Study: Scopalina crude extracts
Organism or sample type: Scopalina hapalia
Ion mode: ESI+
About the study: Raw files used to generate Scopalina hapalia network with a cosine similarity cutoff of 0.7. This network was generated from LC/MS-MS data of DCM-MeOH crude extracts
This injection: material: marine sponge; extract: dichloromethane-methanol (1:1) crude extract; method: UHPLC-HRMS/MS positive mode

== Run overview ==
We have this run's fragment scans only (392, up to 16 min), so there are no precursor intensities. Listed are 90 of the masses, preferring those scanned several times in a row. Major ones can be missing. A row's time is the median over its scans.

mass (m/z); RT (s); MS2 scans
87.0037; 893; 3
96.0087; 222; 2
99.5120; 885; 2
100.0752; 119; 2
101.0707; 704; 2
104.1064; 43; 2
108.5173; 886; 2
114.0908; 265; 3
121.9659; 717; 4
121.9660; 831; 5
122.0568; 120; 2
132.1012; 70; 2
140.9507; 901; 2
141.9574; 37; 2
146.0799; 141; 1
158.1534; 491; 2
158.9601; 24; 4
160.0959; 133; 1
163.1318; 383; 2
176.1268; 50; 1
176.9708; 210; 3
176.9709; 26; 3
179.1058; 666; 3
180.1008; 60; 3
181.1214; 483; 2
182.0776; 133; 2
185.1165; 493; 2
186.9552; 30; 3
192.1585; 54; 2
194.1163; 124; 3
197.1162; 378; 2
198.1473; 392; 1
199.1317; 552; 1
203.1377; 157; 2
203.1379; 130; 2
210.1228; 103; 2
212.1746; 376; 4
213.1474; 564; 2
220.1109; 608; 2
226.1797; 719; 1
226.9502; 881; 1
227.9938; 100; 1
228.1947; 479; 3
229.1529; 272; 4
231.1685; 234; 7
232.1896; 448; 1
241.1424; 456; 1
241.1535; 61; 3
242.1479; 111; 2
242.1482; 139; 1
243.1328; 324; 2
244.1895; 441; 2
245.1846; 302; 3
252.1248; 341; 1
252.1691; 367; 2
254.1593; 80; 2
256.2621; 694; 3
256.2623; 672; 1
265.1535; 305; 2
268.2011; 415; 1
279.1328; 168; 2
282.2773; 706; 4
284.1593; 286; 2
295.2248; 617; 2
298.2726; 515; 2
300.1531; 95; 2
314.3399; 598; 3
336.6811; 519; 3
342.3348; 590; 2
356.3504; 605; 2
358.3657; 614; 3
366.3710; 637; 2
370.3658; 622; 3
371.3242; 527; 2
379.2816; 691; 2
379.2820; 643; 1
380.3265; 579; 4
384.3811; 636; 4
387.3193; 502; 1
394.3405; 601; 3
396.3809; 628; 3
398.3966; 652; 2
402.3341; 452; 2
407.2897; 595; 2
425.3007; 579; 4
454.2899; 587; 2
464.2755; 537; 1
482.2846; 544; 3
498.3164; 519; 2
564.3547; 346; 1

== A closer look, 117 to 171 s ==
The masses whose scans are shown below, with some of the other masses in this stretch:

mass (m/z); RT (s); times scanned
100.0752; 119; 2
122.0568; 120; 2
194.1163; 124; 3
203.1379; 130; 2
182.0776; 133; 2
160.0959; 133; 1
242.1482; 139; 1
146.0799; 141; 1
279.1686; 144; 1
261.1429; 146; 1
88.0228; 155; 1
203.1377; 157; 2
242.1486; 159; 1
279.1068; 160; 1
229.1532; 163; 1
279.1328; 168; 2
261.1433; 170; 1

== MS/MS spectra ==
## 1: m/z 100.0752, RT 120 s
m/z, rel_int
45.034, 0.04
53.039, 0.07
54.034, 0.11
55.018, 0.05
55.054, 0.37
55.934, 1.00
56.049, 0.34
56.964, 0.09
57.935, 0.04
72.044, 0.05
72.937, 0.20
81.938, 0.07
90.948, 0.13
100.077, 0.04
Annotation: C5H10NO+; most likely C5H9NO as [M+H]+. No structure assigned. Much of the strong signal is not assigned to this ion.

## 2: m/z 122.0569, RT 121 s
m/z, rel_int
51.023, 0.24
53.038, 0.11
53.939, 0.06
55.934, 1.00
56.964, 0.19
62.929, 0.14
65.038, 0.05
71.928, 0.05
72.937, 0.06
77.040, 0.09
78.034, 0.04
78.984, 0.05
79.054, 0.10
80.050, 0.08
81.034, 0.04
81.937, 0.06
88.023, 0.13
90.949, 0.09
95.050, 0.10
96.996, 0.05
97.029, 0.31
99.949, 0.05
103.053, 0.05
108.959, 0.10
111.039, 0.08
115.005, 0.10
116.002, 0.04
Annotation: Elutes with scan 1, and the two masses fit one molecule, C5H9NO, as [M+H]+ there and [M+Na]+ here. The ion is then C5H9NNaO+.

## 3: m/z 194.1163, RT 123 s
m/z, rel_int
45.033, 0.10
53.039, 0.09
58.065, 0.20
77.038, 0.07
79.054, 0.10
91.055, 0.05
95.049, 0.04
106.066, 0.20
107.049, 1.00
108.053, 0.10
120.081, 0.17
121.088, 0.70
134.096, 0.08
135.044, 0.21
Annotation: The ion is C11H16NO2+. Confidence 0.99.
Peak assignments:
45.033 = C2H5O+ loss of C9H11NO
53.039 = C4H5+ loss of C7H11NO2
58.065 = C3H8N+ loss of C8H8O2
77.038 = C6H5+ loss of C5H11NO2
79.054 = C6H7+ loss of C5H9NO2
91.055 = C7H7+ loss of C4H9NO2
95.049 = C6H7O+ loss of C5H9NO
106.066 = C7H8N+ loss of C4H8O2
107.049 = C7H7O+ loss of C4H9NO
120.081 = C8H10N+ loss of C3H6O2
121.088 = C8H11N+•
134.096 = C9H12N+ loss of C2H4O2
135.044 = C8H7O2+ loss of C3H9N

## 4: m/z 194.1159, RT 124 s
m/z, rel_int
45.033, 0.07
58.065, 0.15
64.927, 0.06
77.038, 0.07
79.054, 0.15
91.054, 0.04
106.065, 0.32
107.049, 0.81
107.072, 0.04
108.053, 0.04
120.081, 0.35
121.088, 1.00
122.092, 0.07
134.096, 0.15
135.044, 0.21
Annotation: The ion is C11H16NO2+. Confidence 0.99.
Peak assignments:
45.033 = C2H5O+ loss of C9H11NO
58.065 = C3H8N+ loss of C8H8O2
77.038 = C6H5+ loss of C5H11NO2
79.054 = C6H7+ loss of C5H9NO2
91.054 = C7H7+ loss of C4H9NO2
106.065 = C7H8N+ loss of C4H8O2
107.049 = C7H7O+ loss of C4H9NO
120.081 = C8H10N+ loss of C3H6O2
121.088 = C8H11N+•
134.096 = C9H12N+ loss of C2H4O2
135.044 = C8H7O2+ loss of C3H9N

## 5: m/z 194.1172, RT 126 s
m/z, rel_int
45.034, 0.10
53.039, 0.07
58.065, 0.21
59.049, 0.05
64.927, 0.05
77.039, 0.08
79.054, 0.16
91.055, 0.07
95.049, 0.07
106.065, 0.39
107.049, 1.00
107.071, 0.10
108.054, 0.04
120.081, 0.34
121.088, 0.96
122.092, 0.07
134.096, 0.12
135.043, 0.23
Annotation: The ion is C11H16NO2+. Confidence 0.99.
Peak assignments:
45.034 = C2H5O+ loss of C9H11NO
53.039 = C4H5+ loss of C7H11NO2
58.065 = C3H8N+ loss of C8H8O2
59.049 = C3H7O+ loss of C8H9NO
77.039 = C6H5+ loss of C5H11NO2
79.054 = C6H7+ loss of C5H9NO2
91.055 = C7H7+ loss of C4H9NO2
95.049 = C6H7O+ loss of C5H9NO
106.065 = C7H8N+ loss of C4H8O2
107.049 = C7H7O+ loss of C4H9NO
120.081 = C8H10N+ loss of C3H6O2
121.088 = C8H11N+•
134.096 = C9H12N+ loss of C2H4O2

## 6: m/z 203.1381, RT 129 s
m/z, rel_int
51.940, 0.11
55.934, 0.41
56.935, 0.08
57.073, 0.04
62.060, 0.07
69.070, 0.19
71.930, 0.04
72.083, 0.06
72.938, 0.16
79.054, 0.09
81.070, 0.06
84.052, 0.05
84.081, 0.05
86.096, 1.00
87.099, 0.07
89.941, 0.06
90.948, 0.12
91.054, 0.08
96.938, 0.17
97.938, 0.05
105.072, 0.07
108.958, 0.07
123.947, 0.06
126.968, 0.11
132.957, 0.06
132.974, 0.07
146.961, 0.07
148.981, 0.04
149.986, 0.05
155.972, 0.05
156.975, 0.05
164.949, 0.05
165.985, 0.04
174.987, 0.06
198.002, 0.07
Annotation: C9H19N2O3+; most likely C9H18N2O3 as [M+H]+. No structure assigned. Confidence 0.80. Class: Carboxylic acids and derivatives.
Peak assignments:
62.060 = C2H8NO+ loss of C7H11NO2
69.070 = C5H9+ loss of C4H10N2O3
79.054 = C6H7+
81.070 = C6H9+ loss of C3H10N2O3
84.081 = C5H10N+ loss of C4H9NO3
86.096 = C5H12N+ loss of C4H7NO3
91.054 = C7H7+

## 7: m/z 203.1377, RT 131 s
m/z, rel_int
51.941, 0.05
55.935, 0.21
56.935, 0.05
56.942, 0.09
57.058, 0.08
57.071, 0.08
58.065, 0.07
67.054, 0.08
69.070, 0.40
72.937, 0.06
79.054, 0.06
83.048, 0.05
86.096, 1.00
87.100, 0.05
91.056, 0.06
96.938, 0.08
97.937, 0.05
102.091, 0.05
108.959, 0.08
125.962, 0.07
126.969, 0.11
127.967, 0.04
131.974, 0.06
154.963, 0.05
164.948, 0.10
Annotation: C9H19N2O3+; most likely C9H18N2O3 as [M+H]+. No structure assigned. Confidence 0.82. Class: Carboxylic acids and derivatives.
Peak assignments:
57.071 = C4H9+ loss of C5H10N2O3
58.065 = C3H8N+ loss of C6H11NO3
67.054 = C5H7+ loss of C4H12N2O3
69.070 = C5H9+ loss of C4H10N2O3
79.054 = C6H7+
83.048 = C5H7O+ loss of C4H12N2O2
86.096 = C5H12N+ loss of C4H7NO3
102.091 = C5H12NO+ loss of C4H7NO2

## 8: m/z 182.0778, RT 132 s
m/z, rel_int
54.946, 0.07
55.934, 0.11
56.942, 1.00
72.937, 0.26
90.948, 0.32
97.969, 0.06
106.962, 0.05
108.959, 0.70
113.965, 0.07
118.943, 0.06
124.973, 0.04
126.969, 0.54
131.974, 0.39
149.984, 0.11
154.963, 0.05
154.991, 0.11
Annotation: The ion is C7H13NNaO3+. Another ion of the same compound would help confirm this. Much of the strong signal is not assigned to this ion.

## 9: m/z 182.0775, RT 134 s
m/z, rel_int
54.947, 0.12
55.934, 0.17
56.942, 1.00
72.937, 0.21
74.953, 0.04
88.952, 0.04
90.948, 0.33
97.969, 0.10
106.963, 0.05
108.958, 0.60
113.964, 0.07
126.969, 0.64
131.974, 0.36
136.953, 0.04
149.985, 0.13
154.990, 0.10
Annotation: The ion is C7H13NNaO3+. Another ion of the same compound would help confirm this. Much of the strong signal is not assigned to this ion.

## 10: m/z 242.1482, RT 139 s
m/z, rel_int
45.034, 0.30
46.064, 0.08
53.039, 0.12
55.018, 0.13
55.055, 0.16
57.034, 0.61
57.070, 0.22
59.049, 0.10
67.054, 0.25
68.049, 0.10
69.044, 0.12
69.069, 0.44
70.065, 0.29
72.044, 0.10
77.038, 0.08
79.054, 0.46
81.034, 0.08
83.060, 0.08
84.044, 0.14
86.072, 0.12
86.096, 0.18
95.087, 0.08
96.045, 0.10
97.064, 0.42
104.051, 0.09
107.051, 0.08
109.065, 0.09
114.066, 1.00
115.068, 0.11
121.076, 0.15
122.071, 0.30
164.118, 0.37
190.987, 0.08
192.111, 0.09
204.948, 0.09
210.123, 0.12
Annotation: C11H20N3O3+; most likely C11H19N3O3 as [M+H]+. No structure assigned. Confidence 0.76.
Peak assignments:
45.034 = C2H5O+ loss of C9H15N3O2
53.039 = C4H5+ loss of C7H15N3O3
55.018 = C3H3O+ loss of C8H17N3O2
55.055 = C4H7+ loss of C7H13N3O3
57.034 = C3H5O+ loss of C8H15N3O2
57.070 = C4H9+ loss of C7H11N3O3
59.049 = C3H7O+ loss of C8H13N3O2
67.054 = C5H7+ loss of C6H13N3O3
68.049 = C4H6N+ loss of C7H14N2O3
69.044 = C3H5N2+ loss of C8H15NO3
70.065 = C4H8N+ loss of C7H12N2O3
72.044 = C3H6NO+ loss of C8H14N2O2
77.038 = C6H5+ loss of C5H15N3O3
79.054 = C6H7+ loss of C5H13N3O3
81.034 = C5H5O+ loss of C6H15N3O2
83.060 = C4H7N2+ loss of C7H13NO3
84.044 = C4H6NO+ loss of C7H14N2O2
86.072 = C3H8N3+ loss of C8H12O3
86.096 = C5H12N+ loss of C6H8N2O3
95.087 = C7H11+ loss of C4H9N3O3
96.045 = C5H6NO+ loss of C6H14N2O2
97.064 = C6H9O+ loss of C5H11N3O2
104.051 = C7H6N+
109.065 = C7H9O+ loss of C4H11N3O2
114.066 = C4H8N3O+ loss of C7H12O2
121.076 = C7H9N2+ loss of C4H11NO3
122.071 = C6H8N3+ loss of C5H12O3
164.118 = C9H14N3+ loss of C2H6O3
210.123 = C10H16N3O2+ loss of CH4O

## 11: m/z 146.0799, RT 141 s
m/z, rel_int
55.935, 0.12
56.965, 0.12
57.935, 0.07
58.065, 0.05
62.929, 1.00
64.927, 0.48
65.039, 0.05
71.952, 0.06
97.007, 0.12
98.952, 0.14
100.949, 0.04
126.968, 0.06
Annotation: Tentative composition C6H12NO3+. Much of the strong signal is not assigned to this ion.

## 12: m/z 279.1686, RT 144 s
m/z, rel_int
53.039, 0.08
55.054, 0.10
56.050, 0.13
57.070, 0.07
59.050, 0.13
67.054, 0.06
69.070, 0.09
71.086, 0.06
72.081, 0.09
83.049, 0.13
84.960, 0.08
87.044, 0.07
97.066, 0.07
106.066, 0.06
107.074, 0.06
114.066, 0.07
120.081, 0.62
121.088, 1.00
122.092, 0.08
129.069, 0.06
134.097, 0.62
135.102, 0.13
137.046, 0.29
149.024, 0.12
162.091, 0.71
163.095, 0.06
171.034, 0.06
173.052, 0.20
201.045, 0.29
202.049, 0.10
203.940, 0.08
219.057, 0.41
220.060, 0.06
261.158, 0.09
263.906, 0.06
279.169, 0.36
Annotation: C15H23N2O3+; most likely C15H22N2O3 as [M+H]+. No structure assigned. Confidence 0.74.
Peak assignments:
53.039 = C4H5+
55.054 = C4H7+
56.050 = C3H6N+
57.070 = C4H9+
59.050 = C3H7O+
67.054 = C5H7+
69.070 = C5H9+
71.086 = C5H11+
72.081 = C4H10N+
83.049 = C5H7O+ loss of C10H16N2O2
87.044 = C4H7O2+ loss of C11H16N2O
106.066 = C7H8N+ loss of C8H15NO3
120.081 = C8H10N+ loss of C7H13NO3
121.088 = C8H11N+•
134.097 = C9H12N+ loss of C6H11NO3
149.024 = C8H5O3+ loss of C7H18N2
162.091 = C10H12NO+ loss of C5H11NO2
279.169 = precursor

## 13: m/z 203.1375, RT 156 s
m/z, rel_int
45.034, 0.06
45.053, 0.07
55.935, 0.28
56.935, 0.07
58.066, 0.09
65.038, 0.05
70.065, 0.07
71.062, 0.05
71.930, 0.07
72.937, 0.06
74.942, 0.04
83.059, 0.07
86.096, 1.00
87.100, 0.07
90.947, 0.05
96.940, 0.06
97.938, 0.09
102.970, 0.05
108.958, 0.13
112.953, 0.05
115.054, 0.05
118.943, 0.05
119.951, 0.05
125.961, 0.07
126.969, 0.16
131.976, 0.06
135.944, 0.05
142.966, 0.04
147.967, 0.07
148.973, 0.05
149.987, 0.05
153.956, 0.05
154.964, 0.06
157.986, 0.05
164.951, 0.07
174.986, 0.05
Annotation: C9H19N2O3+; most likely C9H18N2O3 as [M+H]+. No structure assigned. Confidence 0.83. Class: Carboxylic acids and derivatives.
Peak assignments:
45.034 = C2H5O+ loss of C7H14N2O2
58.066 = C3H8N+ loss of C6H11NO3
65.038 = C5H5+
70.065 = C4H8N+ loss of C5H11NO3
86.096 = C5H12N+ loss of C4H7NO3

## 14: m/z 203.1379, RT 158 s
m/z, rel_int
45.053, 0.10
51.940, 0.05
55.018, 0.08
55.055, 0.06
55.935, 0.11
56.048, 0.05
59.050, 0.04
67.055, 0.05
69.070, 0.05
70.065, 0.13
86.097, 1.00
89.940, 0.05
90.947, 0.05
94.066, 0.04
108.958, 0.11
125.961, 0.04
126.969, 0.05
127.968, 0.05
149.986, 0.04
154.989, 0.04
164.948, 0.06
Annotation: The ion is C9H19N2O3+. Confidence 0.94.
Peak assignments:
55.018 = C3H3O+ loss of C6H16N2O2
55.055 = C4H7+ loss of C5H12N2O3
59.050 = C3H7O+ loss of C6H12N2O2
67.055 = C5H7+ loss of C4H12N2O3
69.070 = C5H9+ loss of C4H10N2O3
70.065 = C4H8N+ loss of C5H11NO3
86.097 = C5H12N+ loss of C4H7NO3
94.066 = C6H8N+
Chance of each structure for C9H18N2O3 [M+H]+:
10% Leu-ala, CC(C)CC(N)C(=O)NC(C)C(=O)O
5% Ala-Ile, CCC(C)C(NC(=O)C(C)N)C(=O)O
85% not listed

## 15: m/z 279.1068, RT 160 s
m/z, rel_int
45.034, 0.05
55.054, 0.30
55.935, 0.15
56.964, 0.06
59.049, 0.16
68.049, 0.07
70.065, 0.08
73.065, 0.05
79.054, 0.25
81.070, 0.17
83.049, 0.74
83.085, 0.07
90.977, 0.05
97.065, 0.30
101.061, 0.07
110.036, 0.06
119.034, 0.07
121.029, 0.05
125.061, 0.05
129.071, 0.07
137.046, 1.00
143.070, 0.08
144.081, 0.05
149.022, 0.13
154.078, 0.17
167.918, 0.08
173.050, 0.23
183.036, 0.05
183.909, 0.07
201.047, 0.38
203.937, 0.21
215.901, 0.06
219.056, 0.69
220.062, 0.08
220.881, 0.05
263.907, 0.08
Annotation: Tentative composition C12H15N4O4+. Confidence 0.59.
Peak assignments:
45.034 = C2H5O+
55.054 = C4H7+
59.049 = C3H7O+
70.065 = C4H8N+
73.065 = C4H9O+
79.054 = C6H7+
81.070 = C6H9+ loss of C6H6N4O4
83.049 = C5H7O+ loss of C7H8N4O3
83.085 = C6H11+ loss of C6H4N4O4
97.065 = C6H9O+ loss of C6H6N4O3
119.034 = C4H7O4+ loss of C8H8N4
121.029 = C7H5O2+ loss of C5H10N4O2
125.061 = C7H9O2+ loss of C5H6N4O2
137.046 = C5H5N4O+ loss of C7H10O3
143.070 = C7H11O3+ loss of C5H4N4O
144.081 = C10H10N+ loss of C2H5N3O4
Chance of each structure for C12H14N4O4 [M+H]+:
31% [(2S,5R)-5-(6-oxo-1H-purin-9-yl)oxolan-2-yl]methyl acetate, CC(=O)OCC1CCC(n2cnc3c(=O)[nH]cnc32)O1
6% CC(=O)C1CC(n2cnc3c(=O)[nH]cnc32)OC1CO
5% CC(=O)C(O)C1CCC(n2cnc3c(=O)[nH]cnc32)O1
58% not listed

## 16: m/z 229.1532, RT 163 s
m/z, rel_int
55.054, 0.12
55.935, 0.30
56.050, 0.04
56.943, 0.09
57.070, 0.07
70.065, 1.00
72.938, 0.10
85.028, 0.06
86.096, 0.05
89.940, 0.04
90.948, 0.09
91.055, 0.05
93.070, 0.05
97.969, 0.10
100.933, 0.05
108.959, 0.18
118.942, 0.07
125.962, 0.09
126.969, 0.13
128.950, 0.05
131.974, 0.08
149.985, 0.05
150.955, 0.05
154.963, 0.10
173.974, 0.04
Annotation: C11H21N2O3+; most likely C11H20N2O3 as [M+H]+. No structure assigned. Confidence 0.82. Class: Carboxylic acids and derivatives.
Peak assignments:
55.054 = C4H7+ loss of C7H14N2O3
56.050 = C3H6N+ loss of C8H15NO3
57.070 = C4H9+ loss of C7H12N2O3
70.065 = C4H8N+ loss of C7H13NO3
85.028 = C4H5O2+ loss of C7H16N2O
86.096 = C5H12N+ loss of C6H9NO3
91.055 = C7H7+
93.070 = C7H9+ loss of C4H12N2O3

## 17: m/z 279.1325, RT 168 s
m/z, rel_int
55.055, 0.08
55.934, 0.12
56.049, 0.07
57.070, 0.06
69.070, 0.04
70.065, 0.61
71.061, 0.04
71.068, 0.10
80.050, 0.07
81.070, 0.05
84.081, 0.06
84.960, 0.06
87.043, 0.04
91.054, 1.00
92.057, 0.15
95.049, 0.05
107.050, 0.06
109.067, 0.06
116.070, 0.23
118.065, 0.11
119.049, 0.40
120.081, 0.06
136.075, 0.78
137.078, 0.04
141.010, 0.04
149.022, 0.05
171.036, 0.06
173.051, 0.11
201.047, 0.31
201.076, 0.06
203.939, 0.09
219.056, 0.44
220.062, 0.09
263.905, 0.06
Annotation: C14H19N2O4+; most likely C14H18N2O4 as [M+H]+. No structure assigned. Confidence 0.84.
Peak assignments:
55.055 = C4H7+
56.049 = C3H6N+
57.070 = C4H9+
69.070 = C5H9+
70.065 = C4H8N+
71.061 = C3H7N2+
80.050 = C5H6N+ loss of C9H13NO4
81.070 = C6H9+ loss of C8H10N2O4
84.081 = C5H10N+ loss of C9H9NO4
87.043 = C4H7O2+ loss of C10H12N2O2
91.054 = C7H7+ loss of C7H12N2O4
95.049 = C6H7O+ loss of C8H12N2O3
107.050 = C7H7O+ loss of C7H12N2O3
116.070 = C5H10NO2+ loss of C9H9NO2
118.065 = C8H8N+ loss of C6H11NO4
119.049 = C8H7O+ loss of C6H12N2O3
120.081 = C8H10N+ loss of C6H9NO4
136.075 = C8H10NO+ loss of C6H9NO3

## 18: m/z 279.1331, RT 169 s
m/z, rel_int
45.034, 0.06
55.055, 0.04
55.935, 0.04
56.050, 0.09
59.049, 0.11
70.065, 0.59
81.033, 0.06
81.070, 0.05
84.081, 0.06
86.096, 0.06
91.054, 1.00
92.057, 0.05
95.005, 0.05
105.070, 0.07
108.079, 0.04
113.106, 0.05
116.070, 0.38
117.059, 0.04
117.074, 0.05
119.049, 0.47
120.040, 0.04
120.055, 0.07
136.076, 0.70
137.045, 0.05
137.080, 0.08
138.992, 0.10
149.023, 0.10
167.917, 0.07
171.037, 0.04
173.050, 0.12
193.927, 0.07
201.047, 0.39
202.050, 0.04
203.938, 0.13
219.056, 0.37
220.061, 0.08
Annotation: Tentatively tyrosyl-proline, NC(Cc1ccc(O)cc1)C(=O)N1CCCC1C(=O)O or a related isomer (C14H18N2O4, [M+H]+). Confidence 0.58.
Peak assignments:
45.034 = C2H5O+
55.055 = C4H7+
56.050 = C3H6N+
59.049 = C3H7O+
70.065 = C4H8N+
81.033 = C5H5O+ loss of C9H14N2O3
81.070 = C6H9+ loss of C8H10N2O4
84.081 = C5H10N+ loss of C9H9NO4
86.096 = C5H12N+ loss of C9H7NO4
91.054 = C7H7+ loss of C7H12N2O4
105.070 = C8H9+ loss of C6H10N2O4
116.070 = C5H10NO2+ loss of C9H9NO2
119.049 = C8H7O+ loss of C6H12N2O3
136.076 = C8H10NO+ loss of C6H9NO3
149.023 = C8H5O3+ loss of C6H14N2O
Chance of each structure for C14H18N2O4 [M+H]+:
14% tyrosyl-proline, NC(Cc1ccc(O)cc1)C(=O)N1CCCC1C(=O)O
86% not listed

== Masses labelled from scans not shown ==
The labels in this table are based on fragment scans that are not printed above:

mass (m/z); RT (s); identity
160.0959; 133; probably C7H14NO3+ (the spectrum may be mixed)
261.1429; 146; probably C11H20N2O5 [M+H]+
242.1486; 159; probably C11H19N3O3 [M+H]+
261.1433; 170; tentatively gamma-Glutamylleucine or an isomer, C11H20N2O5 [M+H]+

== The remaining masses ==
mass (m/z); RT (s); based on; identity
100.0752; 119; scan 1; probably C5H9NO [M+H]+ (the spectrum may be mixed)
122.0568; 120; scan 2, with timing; probably [M+Na]+ of the molecule that gives 100.0752 (C5H9NO)
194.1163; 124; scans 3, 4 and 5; C11H16NO2+
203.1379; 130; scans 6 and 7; probably C9H18N2O3 [M+H]+
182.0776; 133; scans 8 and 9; probably C7H13NNaO3+ (the spectrum may be mixed)
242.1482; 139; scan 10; probably C11H19N3O3 [M+H]+
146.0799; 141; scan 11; tentatively C6H12NO3+ (the spectrum may be mixed)
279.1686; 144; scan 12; probably C15H22N2O3 [M+H]+
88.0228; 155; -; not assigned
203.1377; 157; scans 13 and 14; probably C9H18N2O3 [M+H]+
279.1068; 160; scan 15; tentatively C12H15N4O4+
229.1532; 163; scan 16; probably C11H20N2O3 [M+H]+
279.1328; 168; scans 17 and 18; tentatively tyrosyl-proline or an isomer, C14H18N2O4 [M+H]+

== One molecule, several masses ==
- At 119 s, 2 masses probably come from one molecule, C5H9NO: 100.0752 [M+H]+ and 122.0568 [M+Na]+.